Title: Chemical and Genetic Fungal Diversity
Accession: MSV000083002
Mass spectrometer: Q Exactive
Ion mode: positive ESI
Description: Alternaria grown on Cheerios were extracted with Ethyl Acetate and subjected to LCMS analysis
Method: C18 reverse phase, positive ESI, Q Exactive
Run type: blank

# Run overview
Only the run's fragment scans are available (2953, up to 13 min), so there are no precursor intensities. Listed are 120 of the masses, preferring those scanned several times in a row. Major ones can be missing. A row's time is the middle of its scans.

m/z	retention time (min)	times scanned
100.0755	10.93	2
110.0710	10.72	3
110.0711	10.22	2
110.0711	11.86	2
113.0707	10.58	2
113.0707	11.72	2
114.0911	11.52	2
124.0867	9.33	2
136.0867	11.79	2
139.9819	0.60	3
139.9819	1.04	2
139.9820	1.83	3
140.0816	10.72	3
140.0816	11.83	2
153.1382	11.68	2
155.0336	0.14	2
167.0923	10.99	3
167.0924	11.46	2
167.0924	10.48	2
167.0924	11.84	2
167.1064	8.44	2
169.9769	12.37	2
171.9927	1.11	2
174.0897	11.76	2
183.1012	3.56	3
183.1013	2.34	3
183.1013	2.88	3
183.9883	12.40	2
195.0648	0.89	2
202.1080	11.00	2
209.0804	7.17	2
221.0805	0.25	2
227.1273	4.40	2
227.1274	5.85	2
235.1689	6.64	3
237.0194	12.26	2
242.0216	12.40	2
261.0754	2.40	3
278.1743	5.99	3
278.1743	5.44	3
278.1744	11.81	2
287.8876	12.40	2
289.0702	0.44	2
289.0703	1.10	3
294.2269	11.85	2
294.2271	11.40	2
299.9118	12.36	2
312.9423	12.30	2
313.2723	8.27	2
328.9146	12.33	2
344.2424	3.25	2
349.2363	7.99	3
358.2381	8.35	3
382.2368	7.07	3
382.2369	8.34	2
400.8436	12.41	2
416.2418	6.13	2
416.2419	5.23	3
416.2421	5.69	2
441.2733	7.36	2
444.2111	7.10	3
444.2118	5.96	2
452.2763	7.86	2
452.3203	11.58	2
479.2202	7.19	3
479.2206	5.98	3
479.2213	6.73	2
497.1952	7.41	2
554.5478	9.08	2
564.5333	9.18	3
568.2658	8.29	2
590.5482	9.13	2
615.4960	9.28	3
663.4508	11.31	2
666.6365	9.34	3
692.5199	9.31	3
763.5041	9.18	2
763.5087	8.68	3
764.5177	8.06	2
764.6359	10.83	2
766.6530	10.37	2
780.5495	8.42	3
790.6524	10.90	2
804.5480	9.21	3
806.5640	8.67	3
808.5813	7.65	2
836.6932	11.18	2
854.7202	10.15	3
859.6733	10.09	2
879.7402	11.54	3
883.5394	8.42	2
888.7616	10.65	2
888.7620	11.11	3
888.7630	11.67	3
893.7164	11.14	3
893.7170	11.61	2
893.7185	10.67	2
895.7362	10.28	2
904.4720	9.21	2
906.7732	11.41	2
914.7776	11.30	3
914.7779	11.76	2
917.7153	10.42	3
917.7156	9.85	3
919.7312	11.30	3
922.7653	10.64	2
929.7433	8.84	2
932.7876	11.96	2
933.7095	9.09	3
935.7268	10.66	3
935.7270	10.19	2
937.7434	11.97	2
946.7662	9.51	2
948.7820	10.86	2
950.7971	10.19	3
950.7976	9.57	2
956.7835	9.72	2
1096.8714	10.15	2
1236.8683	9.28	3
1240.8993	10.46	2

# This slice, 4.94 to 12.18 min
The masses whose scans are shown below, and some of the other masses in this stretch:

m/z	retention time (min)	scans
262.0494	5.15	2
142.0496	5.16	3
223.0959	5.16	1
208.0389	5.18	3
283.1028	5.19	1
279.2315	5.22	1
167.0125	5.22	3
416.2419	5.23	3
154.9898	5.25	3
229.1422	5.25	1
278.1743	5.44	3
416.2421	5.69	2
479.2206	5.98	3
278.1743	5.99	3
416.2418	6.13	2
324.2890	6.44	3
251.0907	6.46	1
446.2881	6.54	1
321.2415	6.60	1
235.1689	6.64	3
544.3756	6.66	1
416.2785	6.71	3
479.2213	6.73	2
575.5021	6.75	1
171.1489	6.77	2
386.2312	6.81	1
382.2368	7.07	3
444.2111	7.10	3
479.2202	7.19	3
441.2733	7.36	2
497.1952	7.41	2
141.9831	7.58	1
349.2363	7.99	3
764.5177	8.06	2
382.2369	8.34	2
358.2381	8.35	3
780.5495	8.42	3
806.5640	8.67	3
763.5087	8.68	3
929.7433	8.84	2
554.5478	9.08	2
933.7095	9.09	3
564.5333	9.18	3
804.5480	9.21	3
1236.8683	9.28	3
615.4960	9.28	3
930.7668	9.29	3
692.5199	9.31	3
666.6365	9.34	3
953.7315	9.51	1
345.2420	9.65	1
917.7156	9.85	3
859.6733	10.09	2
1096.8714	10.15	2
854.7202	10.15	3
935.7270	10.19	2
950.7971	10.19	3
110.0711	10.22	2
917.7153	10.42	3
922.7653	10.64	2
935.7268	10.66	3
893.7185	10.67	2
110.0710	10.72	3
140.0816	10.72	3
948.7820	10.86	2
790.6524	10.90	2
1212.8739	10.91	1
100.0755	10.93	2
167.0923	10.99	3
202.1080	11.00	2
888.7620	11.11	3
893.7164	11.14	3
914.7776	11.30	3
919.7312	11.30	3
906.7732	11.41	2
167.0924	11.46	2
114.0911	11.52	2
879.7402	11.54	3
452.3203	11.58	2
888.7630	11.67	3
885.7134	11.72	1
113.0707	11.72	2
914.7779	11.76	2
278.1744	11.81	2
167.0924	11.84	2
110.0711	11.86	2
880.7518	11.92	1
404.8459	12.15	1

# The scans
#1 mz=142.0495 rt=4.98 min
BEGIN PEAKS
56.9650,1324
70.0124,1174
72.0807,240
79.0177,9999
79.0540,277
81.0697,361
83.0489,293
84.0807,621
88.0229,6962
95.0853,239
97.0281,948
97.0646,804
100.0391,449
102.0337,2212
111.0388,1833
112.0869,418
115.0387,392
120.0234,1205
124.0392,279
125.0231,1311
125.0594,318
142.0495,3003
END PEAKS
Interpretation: Ion formula probably C6H8NO3+.

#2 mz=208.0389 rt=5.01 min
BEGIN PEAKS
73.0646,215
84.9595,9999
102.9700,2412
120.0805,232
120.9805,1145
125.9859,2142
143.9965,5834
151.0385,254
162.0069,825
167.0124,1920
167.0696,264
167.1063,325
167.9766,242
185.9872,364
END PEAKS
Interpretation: Probably not a sample metabolite as such: calcium adduct ion, CaC7H10N3O2+. (p = 0.63)

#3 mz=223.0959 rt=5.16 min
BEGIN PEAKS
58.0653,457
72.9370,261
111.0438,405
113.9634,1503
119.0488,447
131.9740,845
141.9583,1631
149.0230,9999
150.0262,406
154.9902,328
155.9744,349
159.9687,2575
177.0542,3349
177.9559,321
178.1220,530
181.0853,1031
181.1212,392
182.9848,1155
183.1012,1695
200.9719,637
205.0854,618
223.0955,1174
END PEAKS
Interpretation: Ion C12H15O4+, likely [M+H]+ of C12H14O4; structure open. A better scan would help confirm this. (p = 0.92).
Peak assignments: 111.0438: C6H7O2+ (loss of C6H8O2); 119.0488: C8H7O+ (loss of C4H8O3); 149.0230: C8H5O3+ (loss of C4H10O); 177.0542: C10H9O3+ (loss of C2H6O); 181.0853: C10H13O3+ (loss of C2H2O); 205.0854: C12H13O3+ (loss of H2O); 223.0955: precursor

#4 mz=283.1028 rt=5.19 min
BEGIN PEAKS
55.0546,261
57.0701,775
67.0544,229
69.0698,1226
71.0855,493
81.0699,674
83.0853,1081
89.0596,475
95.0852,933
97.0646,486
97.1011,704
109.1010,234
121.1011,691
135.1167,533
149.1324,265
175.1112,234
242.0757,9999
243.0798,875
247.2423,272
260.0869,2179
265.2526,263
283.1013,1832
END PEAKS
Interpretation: Low-mass fragments fit 83.0853 C6H11+, 81.0699 C6H9+, 69.0698 C5H9+, 57.0701 C4H9+.

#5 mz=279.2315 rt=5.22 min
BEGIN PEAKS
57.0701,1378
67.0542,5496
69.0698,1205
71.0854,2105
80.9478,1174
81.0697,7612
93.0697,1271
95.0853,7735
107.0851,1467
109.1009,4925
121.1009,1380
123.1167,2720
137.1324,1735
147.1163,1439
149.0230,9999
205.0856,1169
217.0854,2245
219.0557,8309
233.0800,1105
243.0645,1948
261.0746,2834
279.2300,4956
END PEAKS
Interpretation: Composition C18H31O2+; not identified further. (p = 1.00).
Peak assignments: 57.0701: C4H9+; 67.0542: C5H7+; 69.0698: C5H9+; 71.0854: C5H11+; 81.0697: C6H9+ (loss of C12H22O2); 93.0697: C7H9+ (loss of C11H22O2); 95.0853: C7H11+ (loss of C11H20O2); 107.0851: C8H11+ (loss of C10H20O2); 109.1009: C8H13+ (loss of C10H18O2); 121.1009: C9H13+ (loss of C9H18O2); 123.1167: C9H15+ (loss of C9H16O2); 137.1324: C10H17+ (loss of C8H14O2); 147.1163: C11H15+ (loss of C7H16O2); 279.2300: precursor

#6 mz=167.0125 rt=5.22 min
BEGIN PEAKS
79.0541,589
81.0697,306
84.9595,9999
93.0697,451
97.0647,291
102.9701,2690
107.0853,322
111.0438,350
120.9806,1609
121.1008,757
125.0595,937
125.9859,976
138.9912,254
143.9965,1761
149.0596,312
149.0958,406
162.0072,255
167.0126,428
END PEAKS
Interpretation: Likely inorganic or metal-containing ion. (p = 0.80)

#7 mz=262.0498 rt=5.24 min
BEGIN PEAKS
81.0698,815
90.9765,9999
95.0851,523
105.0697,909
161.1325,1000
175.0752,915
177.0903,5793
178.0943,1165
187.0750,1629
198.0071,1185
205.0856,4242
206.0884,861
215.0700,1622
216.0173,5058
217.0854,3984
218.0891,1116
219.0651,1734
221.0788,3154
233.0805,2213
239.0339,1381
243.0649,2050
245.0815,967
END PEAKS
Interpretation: Probably not a sample metabolite as such: calcium adduct ion, CaC7H15N4O2Cl+. (p = 0.64)

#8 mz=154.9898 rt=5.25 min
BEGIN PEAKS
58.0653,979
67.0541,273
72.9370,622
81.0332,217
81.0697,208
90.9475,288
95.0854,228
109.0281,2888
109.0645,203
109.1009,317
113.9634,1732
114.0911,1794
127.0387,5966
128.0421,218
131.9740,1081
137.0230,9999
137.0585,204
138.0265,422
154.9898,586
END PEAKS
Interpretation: Probably not a sample metabolite as such: iron adduct ion, FeC4H7N2O+. A better scan would help confirm this. (p = 0.91)

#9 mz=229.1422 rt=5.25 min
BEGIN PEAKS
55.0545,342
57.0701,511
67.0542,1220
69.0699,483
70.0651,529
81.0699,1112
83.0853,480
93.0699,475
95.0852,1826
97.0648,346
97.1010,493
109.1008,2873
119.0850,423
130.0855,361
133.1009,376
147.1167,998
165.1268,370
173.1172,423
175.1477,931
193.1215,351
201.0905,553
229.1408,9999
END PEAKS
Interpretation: Neutral losses: 2 H2O to 193.1215, CH2O2 + H2O to 165.1268, C5H8O4 to 97.1010, C6H10O4 to 83.0853. Low-mass fragments fit 173.1172 C9H17O3+, 165.1268 C11H17O+, 109.1008 C8H13+, 97.1010 C7H13+, 97.0648 C6H9O+, 95.0852 C7H11+, 93.0699 C7H9+, 83.0853 C6H11+, 81.0699 C6H9+, 70.0651 C4H8N+, 69.0699 C5H9+, 67.0542 C5H7+, 57.0701 C4H9+, 55.0545 C4H7+. Possible markers: 70.0651 (proline immonium).

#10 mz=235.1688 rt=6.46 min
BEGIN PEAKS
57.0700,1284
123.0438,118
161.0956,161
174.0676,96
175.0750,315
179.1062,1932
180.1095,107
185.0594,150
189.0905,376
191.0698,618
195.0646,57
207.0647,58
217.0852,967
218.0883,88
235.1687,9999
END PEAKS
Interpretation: Ion C15H23O2+, likely [M+H]+ of C15H22O2; structure open. (p = 0.96).
Peak assignments: 57.0700: C4H9+ (loss of C11H14O2); 123.0438: C7H7O2+ (loss of C8H16); 161.0956: C11H13O+ (loss of C4H10O); 179.1062: C11H15O2+ (loss of C4H8); 235.1687: precursor
Candidates for C15H22O2 [M+H]+, with the chance of each: 3,5-Ditert-butyl-4-hydroxybenzaldehyde, CC(C)(C)c1cc(C=O)cc(C(C)(C)C)c1O, p=38%; 3,5-Di-tert-butylsalicylaldehyde, CC(C)(C)c1cc(C=O)c(O)c(C(C)(C)C)c1, p=19%; 3,5-Di-tert-butylbenzoic acid, CC(C)(C)c1cc(C(=O)O)cc(C(C)(C)C)c1, p=4%; other, p=39%

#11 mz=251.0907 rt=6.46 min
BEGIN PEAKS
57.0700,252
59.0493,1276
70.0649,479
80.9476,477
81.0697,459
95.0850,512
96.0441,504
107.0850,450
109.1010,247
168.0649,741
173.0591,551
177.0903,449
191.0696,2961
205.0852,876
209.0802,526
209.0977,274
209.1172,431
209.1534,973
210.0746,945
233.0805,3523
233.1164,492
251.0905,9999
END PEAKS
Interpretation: C13H15O5+ fits the precursor's mass; [M+H]+ of C13H14O5. Structure not assigned.
Peak assignments: 57.0700: C4H9+ (loss of C9H6O5); 59.0493: C3H7O+ (loss of C10H8O4); 81.0697: C6H9+ (loss of C7H6O5); 95.0850: C7H11+ (loss of C6H4O5); 107.0850: C8H11+ (loss of C5H4O5); 173.0591: C11H9O2+ (loss of C2H6O3); 177.0903: C11H13O2+ (loss of C2H2O3); 191.0696: C11H11O3+ (loss of C2H4O2); 205.0852: C12H13O3+ (loss of CH2O2); 209.0802: C11H13O4+ (loss of C2H2O); 233.0805: C13H13O4+ (loss of H2O); 251.0905: precursor

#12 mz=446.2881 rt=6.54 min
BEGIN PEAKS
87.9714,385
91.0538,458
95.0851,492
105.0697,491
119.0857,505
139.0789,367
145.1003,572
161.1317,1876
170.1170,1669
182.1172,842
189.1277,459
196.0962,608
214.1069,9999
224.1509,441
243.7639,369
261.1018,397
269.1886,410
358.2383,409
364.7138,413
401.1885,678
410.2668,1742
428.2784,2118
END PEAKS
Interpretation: Ion C26H40NO5+, likely [M+H]+ of C26H39NO5; structure open. (p = 0.92).
Peak assignments: 91.0538: C7H7+; 95.0851: C7H11+; 105.0697: C8H9+; 119.0857: C9H11+; 145.1003: C11H13+; 161.1317: C12H17+; 170.1170: C9H16NO2+; 182.1172: C10H16NO2+; 189.1277: C13H17O+; 196.0962: C10H14NO3+; 214.1069: C10H16NO4+; 269.1886: C19H25O+ (loss of C7H15NO4); 410.2668: C26H36NO3+ (loss of 2 H2O); 428.2784: C26H38NO4+ (loss of H2O)

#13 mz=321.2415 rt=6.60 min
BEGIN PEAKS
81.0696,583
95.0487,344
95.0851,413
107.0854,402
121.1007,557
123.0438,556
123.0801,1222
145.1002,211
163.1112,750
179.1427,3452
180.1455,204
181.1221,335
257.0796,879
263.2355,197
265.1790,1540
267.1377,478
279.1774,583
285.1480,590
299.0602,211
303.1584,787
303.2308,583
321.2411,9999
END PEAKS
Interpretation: Composition C20H33O3+; not identified further. (p = 1.00).
Peak assignments: 81.0696: C6H9+; 95.0487: C6H7O+; 95.0851: C7H11+; 107.0854: C8H11+; 121.1007: C9H13+; 123.0438: C7H7O2+ (loss of C13H26O); 123.0801: C8H11O+ (loss of C12H22O2); 145.1002: C11H13+ (loss of C9H20O3); 163.1112: C11H15O+ (loss of C9H18O2); 179.1427: C12H19O+ (loss of C8H14O2); 181.1221: C11H17O2+ (loss of C9H16O); 263.2355: C18H31O+ (loss of C2H2O2); 265.1790: C16H25O3+ (loss of C4H8); 303.2308: C20H31O2+ (loss of H2O); 321.2411: precursor

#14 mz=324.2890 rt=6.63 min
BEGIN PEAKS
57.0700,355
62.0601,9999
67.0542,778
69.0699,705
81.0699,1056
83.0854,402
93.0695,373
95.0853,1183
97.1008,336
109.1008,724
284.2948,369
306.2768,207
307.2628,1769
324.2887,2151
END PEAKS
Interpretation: [M+H]+ of NAE 18:2, C20H37NO2. (p = 0.95).
Peak assignments: 62.0601: C2H8NO+; 67.0542: C5H7+; 69.0699: C5H9+; 81.0699: C6H9+; 83.0854: C6H11+; 95.0853: C7H11+; 109.1008: C8H13+; 307.2628: C20H35O2+ (loss of NH3); 324.2887: precursor

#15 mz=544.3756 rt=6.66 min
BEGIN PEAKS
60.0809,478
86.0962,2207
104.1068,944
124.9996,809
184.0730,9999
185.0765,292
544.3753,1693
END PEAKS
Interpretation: Composition C29H55NO6P+; not identified further. (p = 0.97).
Peak assignments: 60.0809: C3H10N+; 86.0962: C5H12N+; 104.1068: C5H14NO+; 124.9996: C2H6O4P+; 184.0730: C5H15NO4P+; 544.3753: precursor
Candidates for C29H55NO6P [M]+, with the chance of each: CC1CC=CCCC=CCCCCCCCCCCCCC(OP(=O)(O)OCC[N+](C)(C)C)CC(=O)O1, p=11%; other, p=89%

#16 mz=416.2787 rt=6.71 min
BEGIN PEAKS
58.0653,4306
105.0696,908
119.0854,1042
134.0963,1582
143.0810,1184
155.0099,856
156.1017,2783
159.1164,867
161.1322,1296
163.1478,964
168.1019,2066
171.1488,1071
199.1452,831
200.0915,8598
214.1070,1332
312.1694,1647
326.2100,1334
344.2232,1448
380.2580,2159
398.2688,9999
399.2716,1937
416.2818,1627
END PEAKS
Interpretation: Ion C25H38NO4+, likely [M+H]+ of C25H37NO4; structure open. (p = 0.96).
Peak assignments: 58.0653: C3H8N+; 105.0696: C8H9+; 119.0854: C9H11+; 134.0963: C9H12N+; 156.1017: C8H14NO2+; 159.1164: C12H15+; 161.1322: C12H17+; 163.1478: C12H19+; 168.1019: C9H14NO2+; 200.0915: C9H14NO4+; 214.1070: C10H16NO4+; 326.2100: C21H28NO2+ (loss of C4H10O2); 380.2580: C25H34NO2+ (loss of 2 H2O); 398.2688: C25H36NO3+ (loss of H2O); 416.2818: precursor
Candidates for C25H37NO4 [M+H]+, with the chance of each: CC1CC(C)C2C(C=CC(C3(C)OC3C)C2C(=O)C2=C(O)C(C(C)C)N(C)C2=O)C1, p=30%; other, p=70%

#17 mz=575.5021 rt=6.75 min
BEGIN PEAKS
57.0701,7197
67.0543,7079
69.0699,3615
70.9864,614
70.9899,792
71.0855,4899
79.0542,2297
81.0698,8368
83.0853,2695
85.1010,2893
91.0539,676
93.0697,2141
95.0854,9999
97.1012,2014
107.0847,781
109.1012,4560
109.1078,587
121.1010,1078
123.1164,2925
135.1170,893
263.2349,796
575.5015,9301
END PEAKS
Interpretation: Composition C37H67O4+; not identified further. (p = 1.00). Class: Glycerolipids.
Peak assignments: 57.0701: C4H9+; 67.0543: C5H7+; 69.0699: C5H9+; 71.0855: C5H11+; 79.0542: C6H7+; 81.0698: C6H9+; 83.0853: C6H11+; 85.1010: C6H13+; 91.0539: C7H7+; 93.0697: C7H9+; 95.0854: C7H11+; 97.1012: C7H13+; 107.0847: C8H11+; 109.1012: C8H13+; 121.1010: C9H13+; 123.1164: C9H15+; 135.1170: C10H15+; 575.5015: precursor

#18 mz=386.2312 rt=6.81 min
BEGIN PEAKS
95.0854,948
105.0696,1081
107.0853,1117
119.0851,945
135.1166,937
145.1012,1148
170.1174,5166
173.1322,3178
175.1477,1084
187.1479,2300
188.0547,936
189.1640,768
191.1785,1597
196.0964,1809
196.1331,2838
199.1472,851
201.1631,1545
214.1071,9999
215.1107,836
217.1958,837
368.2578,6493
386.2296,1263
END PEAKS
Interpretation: Ion C23H32NO4+, likely [M+H]+ of C23H31NO4; structure open. (p = 0.94).
Peak assignments: 95.0854: C7H11+; 105.0696: C8H9+; 107.0853: C8H11+; 119.0851: C9H11+; 135.1166: C10H15+; 145.1012: C11H13+; 170.1174: C9H16NO2+; 173.1322: C13H17+; 175.1477: C13H19+; 187.1479: C14H19+ (loss of C9H13NO4); 189.1640: C14H21+ (loss of C9H11NO4); 191.1785: C14H23+ (loss of C9H9NO4); 196.0964: C10H14NO3+ (loss of C13H18O); 196.1331: C11H18NO2+ (loss of C12H14O2); 199.1472: C15H19+ (loss of C8H13NO4); 201.1631: C15H21+ (loss of C8H11NO4); 214.1071: C10H16NO4+ (loss of C13H16); 386.2296: precursor

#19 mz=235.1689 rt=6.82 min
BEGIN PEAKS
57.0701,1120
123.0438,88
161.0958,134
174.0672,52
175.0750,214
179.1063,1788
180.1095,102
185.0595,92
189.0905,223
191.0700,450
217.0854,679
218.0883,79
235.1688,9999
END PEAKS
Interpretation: Ion C15H23O2+, likely [M+H]+ of C15H22O2; structure open. (p = 0.96).
Peak assignments: 57.0701: C4H9+ (loss of C11H14O2); 123.0438: C7H7O2+ (loss of C8H16); 161.0958: C11H13O+ (loss of C4H10O); 179.1063: C11H15O2+ (loss of C4H8); 235.1688: precursor
Candidates for C15H22O2 [M+H]+, with the chance of each: 3,5-Ditert-butyl-4-hydroxybenzaldehyde, CC(C)(C)c1cc(C=O)cc(C(C)(C)C)c1O, p=38%; 3,5-Di-tert-butylsalicylaldehyde, CC(C)(C)c1cc(C=O)c(O)c(C(C)(C)C)c1, p=19%; 3,5-Di-tert-butylbenzoic acid, CC(C)(C)c1cc(C(=O)O)cc(C(C)(C)C)c1, p=4%; other, p=39%

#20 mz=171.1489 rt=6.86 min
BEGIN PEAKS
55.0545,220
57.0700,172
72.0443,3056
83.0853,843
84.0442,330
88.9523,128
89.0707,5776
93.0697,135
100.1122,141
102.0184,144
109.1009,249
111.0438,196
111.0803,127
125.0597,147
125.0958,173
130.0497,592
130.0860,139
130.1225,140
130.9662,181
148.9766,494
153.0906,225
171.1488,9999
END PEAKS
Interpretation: Ion C9H19N2O+, likely [M+H]+ of C9H18N2O; structure open. (p = 0.93).
Peak assignments: 72.0443: C3H6NO+ (loss of C6H13N); 83.0853: C6H11+ (loss of C3H8N2O); 84.0442: C4H6NO+ (loss of C5H13N); 89.0707: C3H9N2O+ (loss of C6H10); 109.1009: C8H13+ (loss of CH6N2O); 171.1488: precursor
Candidates for C9H18N2O [M+H]+, with the chance of each: 3-Cyclohexyl-1,1-dimethylurea, CN(C)C(=O)NC1CCCCC1, p=14%; other, p=86%

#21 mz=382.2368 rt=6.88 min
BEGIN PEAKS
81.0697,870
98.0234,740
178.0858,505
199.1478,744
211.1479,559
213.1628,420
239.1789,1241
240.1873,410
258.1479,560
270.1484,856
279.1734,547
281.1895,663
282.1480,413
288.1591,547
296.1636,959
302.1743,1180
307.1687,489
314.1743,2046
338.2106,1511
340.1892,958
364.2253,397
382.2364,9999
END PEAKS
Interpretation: Composition C24H32NO3+; not identified further. (p = 1.00).
Peak assignments: 81.0697: C6H9+; 98.0234: C4H4NO2+; 178.0858: C10H12NO2+; 199.1478: C15H19+ (loss of C9H13NO3); 211.1479: C16H19+ (loss of C8H13NO3); 213.1628: C16H21+ (loss of C8H11NO3); 239.1789: C18H23+ (loss of C6H9NO3); 240.1873: C18H24+•; 258.1479: C16H20NO2+ (loss of C8H12O); 270.1484: C17H20NO2+ (loss of C7H12O); 279.1734: C20H23O+ (loss of C4H9NO2); 281.1895: C20H25O+ (loss of C4H7NO2); 282.1480: C18H20NO2+ (loss of C6H12O); 288.1591: C17H22NO3+ (loss of C7H10); 296.1636: C19H22NO2+ (loss of C5H10O); 302.1743: C18H24NO3+ (loss of C6H8); 307.1687: C21H23O2+ (loss of C3H9NO); 314.1743: C19H24NO3+ (loss of C5H8); 338.2106: C22H28NO2+ (loss of C2H4O); 340.1892: C21H26NO3+ (loss of C3H6); 364.2253: C24H30NO2+ (loss of H2O); 382.2364: precursor

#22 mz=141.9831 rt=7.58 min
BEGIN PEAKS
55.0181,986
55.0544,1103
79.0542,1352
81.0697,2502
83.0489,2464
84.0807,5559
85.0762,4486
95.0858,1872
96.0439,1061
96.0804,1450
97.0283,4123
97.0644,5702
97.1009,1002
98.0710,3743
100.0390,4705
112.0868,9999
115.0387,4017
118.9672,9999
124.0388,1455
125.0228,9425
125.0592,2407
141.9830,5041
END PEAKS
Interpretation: No confident match or formula.

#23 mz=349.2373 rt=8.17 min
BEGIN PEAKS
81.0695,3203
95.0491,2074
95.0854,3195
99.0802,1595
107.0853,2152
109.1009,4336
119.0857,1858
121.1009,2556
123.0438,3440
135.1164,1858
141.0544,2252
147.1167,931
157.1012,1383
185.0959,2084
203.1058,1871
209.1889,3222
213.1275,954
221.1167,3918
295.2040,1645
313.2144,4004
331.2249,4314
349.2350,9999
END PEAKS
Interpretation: Ion C21H33O4+, likely [M+H]+ of C21H32O4; structure open. (p = 0.79).
Peak assignments: 81.0695: C6H9+; 95.0491: C6H7O+; 95.0854: C7H11+; 99.0802: C6H11O+; 107.0853: C8H11+; 109.1009: C8H13+; 119.0857: C9H11+; 121.1009: C9H13+; 123.0438: C7H7O2+; 135.1164: C10H15+; 141.0544: C7H9O3+; 147.1167: C11H15+; 157.1012: C12H13+ (loss of C9H20O4); 185.0959: C13H13O+; 203.1058: C13H15O2+ (loss of C8H18O2); 209.1889: C14H25O+ (loss of C7H8O3); 221.1167: C13H17O3+ (loss of C8H16O); 295.2040: C21H27O+ (loss of 3 H2O); 331.2249: C21H31O3+ (loss of H2O); 349.2350: precursor

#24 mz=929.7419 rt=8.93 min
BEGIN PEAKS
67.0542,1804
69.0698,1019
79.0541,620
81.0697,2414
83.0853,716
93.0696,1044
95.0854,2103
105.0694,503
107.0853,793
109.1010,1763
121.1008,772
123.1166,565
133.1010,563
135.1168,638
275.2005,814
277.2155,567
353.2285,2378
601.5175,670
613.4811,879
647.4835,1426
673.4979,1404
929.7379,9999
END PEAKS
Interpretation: Ion formula probably C57H101O9+.
Peak assignments: 67.0542: C5H7+; 69.0698: C5H9+; 79.0541: C6H7+; 81.0697: C6H9+; 83.0853: C6H11+; 93.0696: C7H9+; 95.0854: C7H11+; 105.0694: C8H9+; 107.0853: C8H11+; 109.1010: C8H13+; 121.1008: C9H13+; 123.1166: C9H15+; 133.1010: C10H13+; 135.1168: C10H15+; 275.2005: C18H27O2+; 277.2155: C18H29O2+; 601.5175: C39H69O4+; 613.4811: C39H65O5+; 929.7379: precursor

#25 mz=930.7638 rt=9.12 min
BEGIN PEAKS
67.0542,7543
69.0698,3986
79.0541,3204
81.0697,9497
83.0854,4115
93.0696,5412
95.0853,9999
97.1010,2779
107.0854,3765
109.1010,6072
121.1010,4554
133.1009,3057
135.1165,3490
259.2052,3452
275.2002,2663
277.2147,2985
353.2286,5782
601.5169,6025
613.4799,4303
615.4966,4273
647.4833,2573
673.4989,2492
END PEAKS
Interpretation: Ion formula probably C57H102NO8+.

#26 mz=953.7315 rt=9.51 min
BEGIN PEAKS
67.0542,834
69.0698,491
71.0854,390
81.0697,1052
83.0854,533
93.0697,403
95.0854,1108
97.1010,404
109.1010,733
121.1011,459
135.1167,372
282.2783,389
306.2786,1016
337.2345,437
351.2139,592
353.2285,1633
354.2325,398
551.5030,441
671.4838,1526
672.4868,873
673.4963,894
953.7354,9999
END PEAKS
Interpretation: Ion formula probably C57H100NaO9+.

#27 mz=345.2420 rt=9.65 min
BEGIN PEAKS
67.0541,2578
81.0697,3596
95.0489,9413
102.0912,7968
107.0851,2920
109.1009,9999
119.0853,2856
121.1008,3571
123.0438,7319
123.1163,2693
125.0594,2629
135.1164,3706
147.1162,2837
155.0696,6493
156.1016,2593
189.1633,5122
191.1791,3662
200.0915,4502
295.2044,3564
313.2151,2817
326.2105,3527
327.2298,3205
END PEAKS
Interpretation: Neutral losses: CH4O to 313.2151. Low-mass fragments fit 155.0696 C8H11O3+, 147.1162 C11H15+, 135.1164 C10H15+, 125.0594 C7H9O2+, 123.1163 C9H15+, 123.0438 C7H7O2+, 121.1008 C9H13+, 119.0853 C9H11+, 109.1009 C8H13+, 107.0851 C8H11+, 102.0912 C5H12NO+, 95.0489 C6H7O+, 81.0697 C6H9+, 67.0541 C5H7+.

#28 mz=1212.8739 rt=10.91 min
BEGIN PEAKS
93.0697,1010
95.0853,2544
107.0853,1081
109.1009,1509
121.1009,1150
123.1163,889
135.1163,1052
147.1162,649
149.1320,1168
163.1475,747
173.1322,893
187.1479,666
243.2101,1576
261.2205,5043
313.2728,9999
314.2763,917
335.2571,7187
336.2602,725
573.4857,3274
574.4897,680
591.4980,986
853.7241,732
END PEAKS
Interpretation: Tentatively CCCCCCCCCCCCCCCCCC(=O)OC1C(O)C(CO)OC(OC2OC(CO)C(O)C(O)C2OS(=O)(=O)O)C1OC(=O)C(C)CC(C)CC(C)CC(C)CC(C)CC(C)C(O)CCCCCCCCCCCCCCC or a related isomer (C64H122O17S, [M+NH4]+). (p = 0.51).
Peak assignments: 93.0697: C7H9+; 95.0853: C7H11+; 107.0853: C8H11+; 109.1009: C8H13+; 121.1009: C9H13+; 123.1163: C9H15+; 135.1163: C10H15+; 147.1162: C11H15+; 149.1320: C11H17+; 163.1475: C12H19+; 173.1322: C13H17+; 187.1479: C14H19+; 243.2101: C18H27+; 261.2205: C18H29O+; 313.2728: C19H37O3+; 335.2571: C21H35O3+

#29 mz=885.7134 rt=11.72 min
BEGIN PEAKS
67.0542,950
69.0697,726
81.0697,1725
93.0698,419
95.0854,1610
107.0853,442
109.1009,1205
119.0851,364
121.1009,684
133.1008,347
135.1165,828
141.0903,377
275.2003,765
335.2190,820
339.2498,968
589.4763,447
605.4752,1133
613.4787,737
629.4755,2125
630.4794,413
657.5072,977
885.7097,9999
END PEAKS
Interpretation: Ion formula probably C50H97N2O10+. This ion alone may not settle the call. (p = 0.63).
Peak assignments: 67.0542: C5H7+; 69.0697: C5H9+; 81.0697: C6H9+; 93.0698: C7H9+; 95.0854: C7H11+; 107.0853: C8H11+; 109.1009: C8H13+; 119.0851: C9H11+; 121.1009: C9H13+; 133.1008: C10H13+; 135.1165: C10H15+; 141.0903: C8H13O2+; 275.2003: C18H27O2+; 589.4763: C32H65N2O7+; 613.4787: C34H65N2O7+; 885.7097: precursor

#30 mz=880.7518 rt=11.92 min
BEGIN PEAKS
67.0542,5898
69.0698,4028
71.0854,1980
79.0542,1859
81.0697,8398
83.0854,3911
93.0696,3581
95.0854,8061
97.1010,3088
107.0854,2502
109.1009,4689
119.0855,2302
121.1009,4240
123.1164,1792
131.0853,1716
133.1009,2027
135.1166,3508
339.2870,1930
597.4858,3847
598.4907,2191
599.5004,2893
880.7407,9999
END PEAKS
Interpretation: Low-mass fragments fit 135.1166 C10H15+, 133.1009 C10H13+, 131.0853 C10H11+, 123.1164 C9H15+, 121.1009 C9H13+, 119.0855 C9H11+, 109.1009 C8H13+, 107.0854 C8H11+, 97.1010 C7H13+, 95.0854 C7H11+, 93.0696 C7H9+, 83.0854 C6H11+, 81.0697 C6H9+, 79.0542 C6H7+, 71.0854 C5H11+, 69.0698 C5H9+, 67.0542 C5H7+.

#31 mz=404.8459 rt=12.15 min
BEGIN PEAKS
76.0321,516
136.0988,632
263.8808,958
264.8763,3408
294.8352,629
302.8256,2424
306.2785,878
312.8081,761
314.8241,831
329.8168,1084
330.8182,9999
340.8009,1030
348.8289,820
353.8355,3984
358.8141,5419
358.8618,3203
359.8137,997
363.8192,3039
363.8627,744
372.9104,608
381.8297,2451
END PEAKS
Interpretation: Likely inorganic or metal-containing ion. (p = 0.80)

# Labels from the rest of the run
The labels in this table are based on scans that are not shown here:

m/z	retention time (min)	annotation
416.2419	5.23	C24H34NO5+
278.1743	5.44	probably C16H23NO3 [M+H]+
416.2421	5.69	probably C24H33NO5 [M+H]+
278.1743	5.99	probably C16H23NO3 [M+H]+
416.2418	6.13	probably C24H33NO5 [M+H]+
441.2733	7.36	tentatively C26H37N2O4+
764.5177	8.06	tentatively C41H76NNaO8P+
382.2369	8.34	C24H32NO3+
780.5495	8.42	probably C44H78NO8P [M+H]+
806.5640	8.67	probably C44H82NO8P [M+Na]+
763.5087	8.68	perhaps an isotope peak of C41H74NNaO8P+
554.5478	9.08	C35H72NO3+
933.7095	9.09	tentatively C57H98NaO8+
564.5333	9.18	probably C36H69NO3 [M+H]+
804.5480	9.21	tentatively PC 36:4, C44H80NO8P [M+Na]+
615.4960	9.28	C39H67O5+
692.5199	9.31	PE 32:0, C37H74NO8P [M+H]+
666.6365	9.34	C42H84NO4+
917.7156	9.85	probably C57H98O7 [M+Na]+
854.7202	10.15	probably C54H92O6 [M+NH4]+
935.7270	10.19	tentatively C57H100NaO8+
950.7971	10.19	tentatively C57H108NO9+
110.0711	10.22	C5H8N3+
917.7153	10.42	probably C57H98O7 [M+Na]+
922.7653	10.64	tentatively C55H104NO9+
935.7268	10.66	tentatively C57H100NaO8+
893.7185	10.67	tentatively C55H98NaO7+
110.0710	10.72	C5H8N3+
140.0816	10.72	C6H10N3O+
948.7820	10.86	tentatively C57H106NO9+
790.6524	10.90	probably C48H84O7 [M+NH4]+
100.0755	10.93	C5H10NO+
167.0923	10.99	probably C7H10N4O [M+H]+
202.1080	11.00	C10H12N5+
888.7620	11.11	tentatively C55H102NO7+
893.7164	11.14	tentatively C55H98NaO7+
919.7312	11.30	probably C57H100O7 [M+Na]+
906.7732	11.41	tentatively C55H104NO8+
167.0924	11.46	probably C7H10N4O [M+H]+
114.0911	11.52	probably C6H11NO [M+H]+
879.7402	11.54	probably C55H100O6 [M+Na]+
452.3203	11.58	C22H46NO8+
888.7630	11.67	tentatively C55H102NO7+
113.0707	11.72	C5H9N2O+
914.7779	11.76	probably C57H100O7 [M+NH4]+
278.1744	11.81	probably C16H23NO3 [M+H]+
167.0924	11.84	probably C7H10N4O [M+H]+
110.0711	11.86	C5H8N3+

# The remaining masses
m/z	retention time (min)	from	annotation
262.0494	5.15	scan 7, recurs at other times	probably a calcium adduct ion (perhaps background, or a peak's tail)
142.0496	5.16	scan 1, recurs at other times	tentatively C6H8NO3+ (perhaps background, or a peak's tail)
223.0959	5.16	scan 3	probably C12H14O4 [M+H]+
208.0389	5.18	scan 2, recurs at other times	probably a calcium adduct ion (perhaps background, or a peak's tail)
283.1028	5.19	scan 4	unassigned
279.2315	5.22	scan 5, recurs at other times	C18H31O2+ (perhaps background, or a peak's tail)
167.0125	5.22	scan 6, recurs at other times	probably an inorganic or metal-containing ion (perhaps background, or a peak's tail)
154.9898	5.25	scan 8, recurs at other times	probably an iron adduct ion (perhaps background, or a peak's tail)
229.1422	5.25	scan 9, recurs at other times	unassigned (perhaps background, or a peak's tail)
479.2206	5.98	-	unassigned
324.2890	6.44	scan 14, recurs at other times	NAE 18:2, C20H37NO2 [M+H]+ (perhaps background, or a peak's tail)
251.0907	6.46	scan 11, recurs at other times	probably C13H14O5 [M+H]+ (perhaps background, or a peak's tail)
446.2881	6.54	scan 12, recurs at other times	probably C26H39NO5 [M+H]+ (perhaps background, or a peak's tail)
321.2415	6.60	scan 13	C20H33O3+
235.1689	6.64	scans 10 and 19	probably C15H22O2 [M+H]+
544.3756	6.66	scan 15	C29H55NO6P+
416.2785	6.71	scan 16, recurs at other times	probably C25H37NO4 [M+H]+ (perhaps background, or a peak's tail)
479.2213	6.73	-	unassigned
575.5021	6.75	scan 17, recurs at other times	C37H67O4+ (perhaps background, or a peak's tail)
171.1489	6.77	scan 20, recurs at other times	probably C9H18N2O [M+H]+ (perhaps background, or a peak's tail)
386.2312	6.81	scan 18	probably C23H31NO4 [M+H]+
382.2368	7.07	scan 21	C24H32NO3+
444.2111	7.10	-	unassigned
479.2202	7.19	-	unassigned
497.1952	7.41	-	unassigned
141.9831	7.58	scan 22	unassigned
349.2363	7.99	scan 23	probably C21H32O4 [M+H]+
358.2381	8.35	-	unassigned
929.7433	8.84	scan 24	tentatively C57H101O9+
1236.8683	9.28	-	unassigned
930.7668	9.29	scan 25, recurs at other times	perhaps an isotope peak of C57H102NO8+ (perhaps background, or a peak's tail)
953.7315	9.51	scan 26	perhaps an isotope peak of C57H100NaO9+
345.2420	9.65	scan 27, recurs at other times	unassigned (perhaps background, or a peak's tail)
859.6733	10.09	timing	probably [M+Na]+ of the molecule that gives 854.7202 (C54H92O6)
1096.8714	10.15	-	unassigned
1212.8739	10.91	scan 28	tentatively CCCCCCCCCCCCCCCCCC(=O)OC1C(O)C(CO)OC(OC2OC(CO)C(O)C(O)C2OS(=O)(=O)O)C1OC(=O)C(C)CC(C)CC(C)CC(C)CC(C)CC(C)C(O)CCCCCCCCCCCCCCC or an isomer, C64H122O17S [M+NH4]+
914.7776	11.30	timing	probably [M+NH4]+ of the molecule that gives 919.7312 (C57H100O7)
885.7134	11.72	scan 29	tentatively C50H97N2O10+
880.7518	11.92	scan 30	unassigned
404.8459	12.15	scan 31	probably an inorganic or metal-containing ion

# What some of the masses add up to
- At 10.15 min, 2 masses probably come from one molecule, C54H92O6: 854.7202 [M+NH4]+ and 859.6733 [M+Na]+.
- At 11.30 min, 2 masses probably come from one molecule, C57H100O7: 919.7312 [M+Na]+ and 914.7776 [M+NH4]+.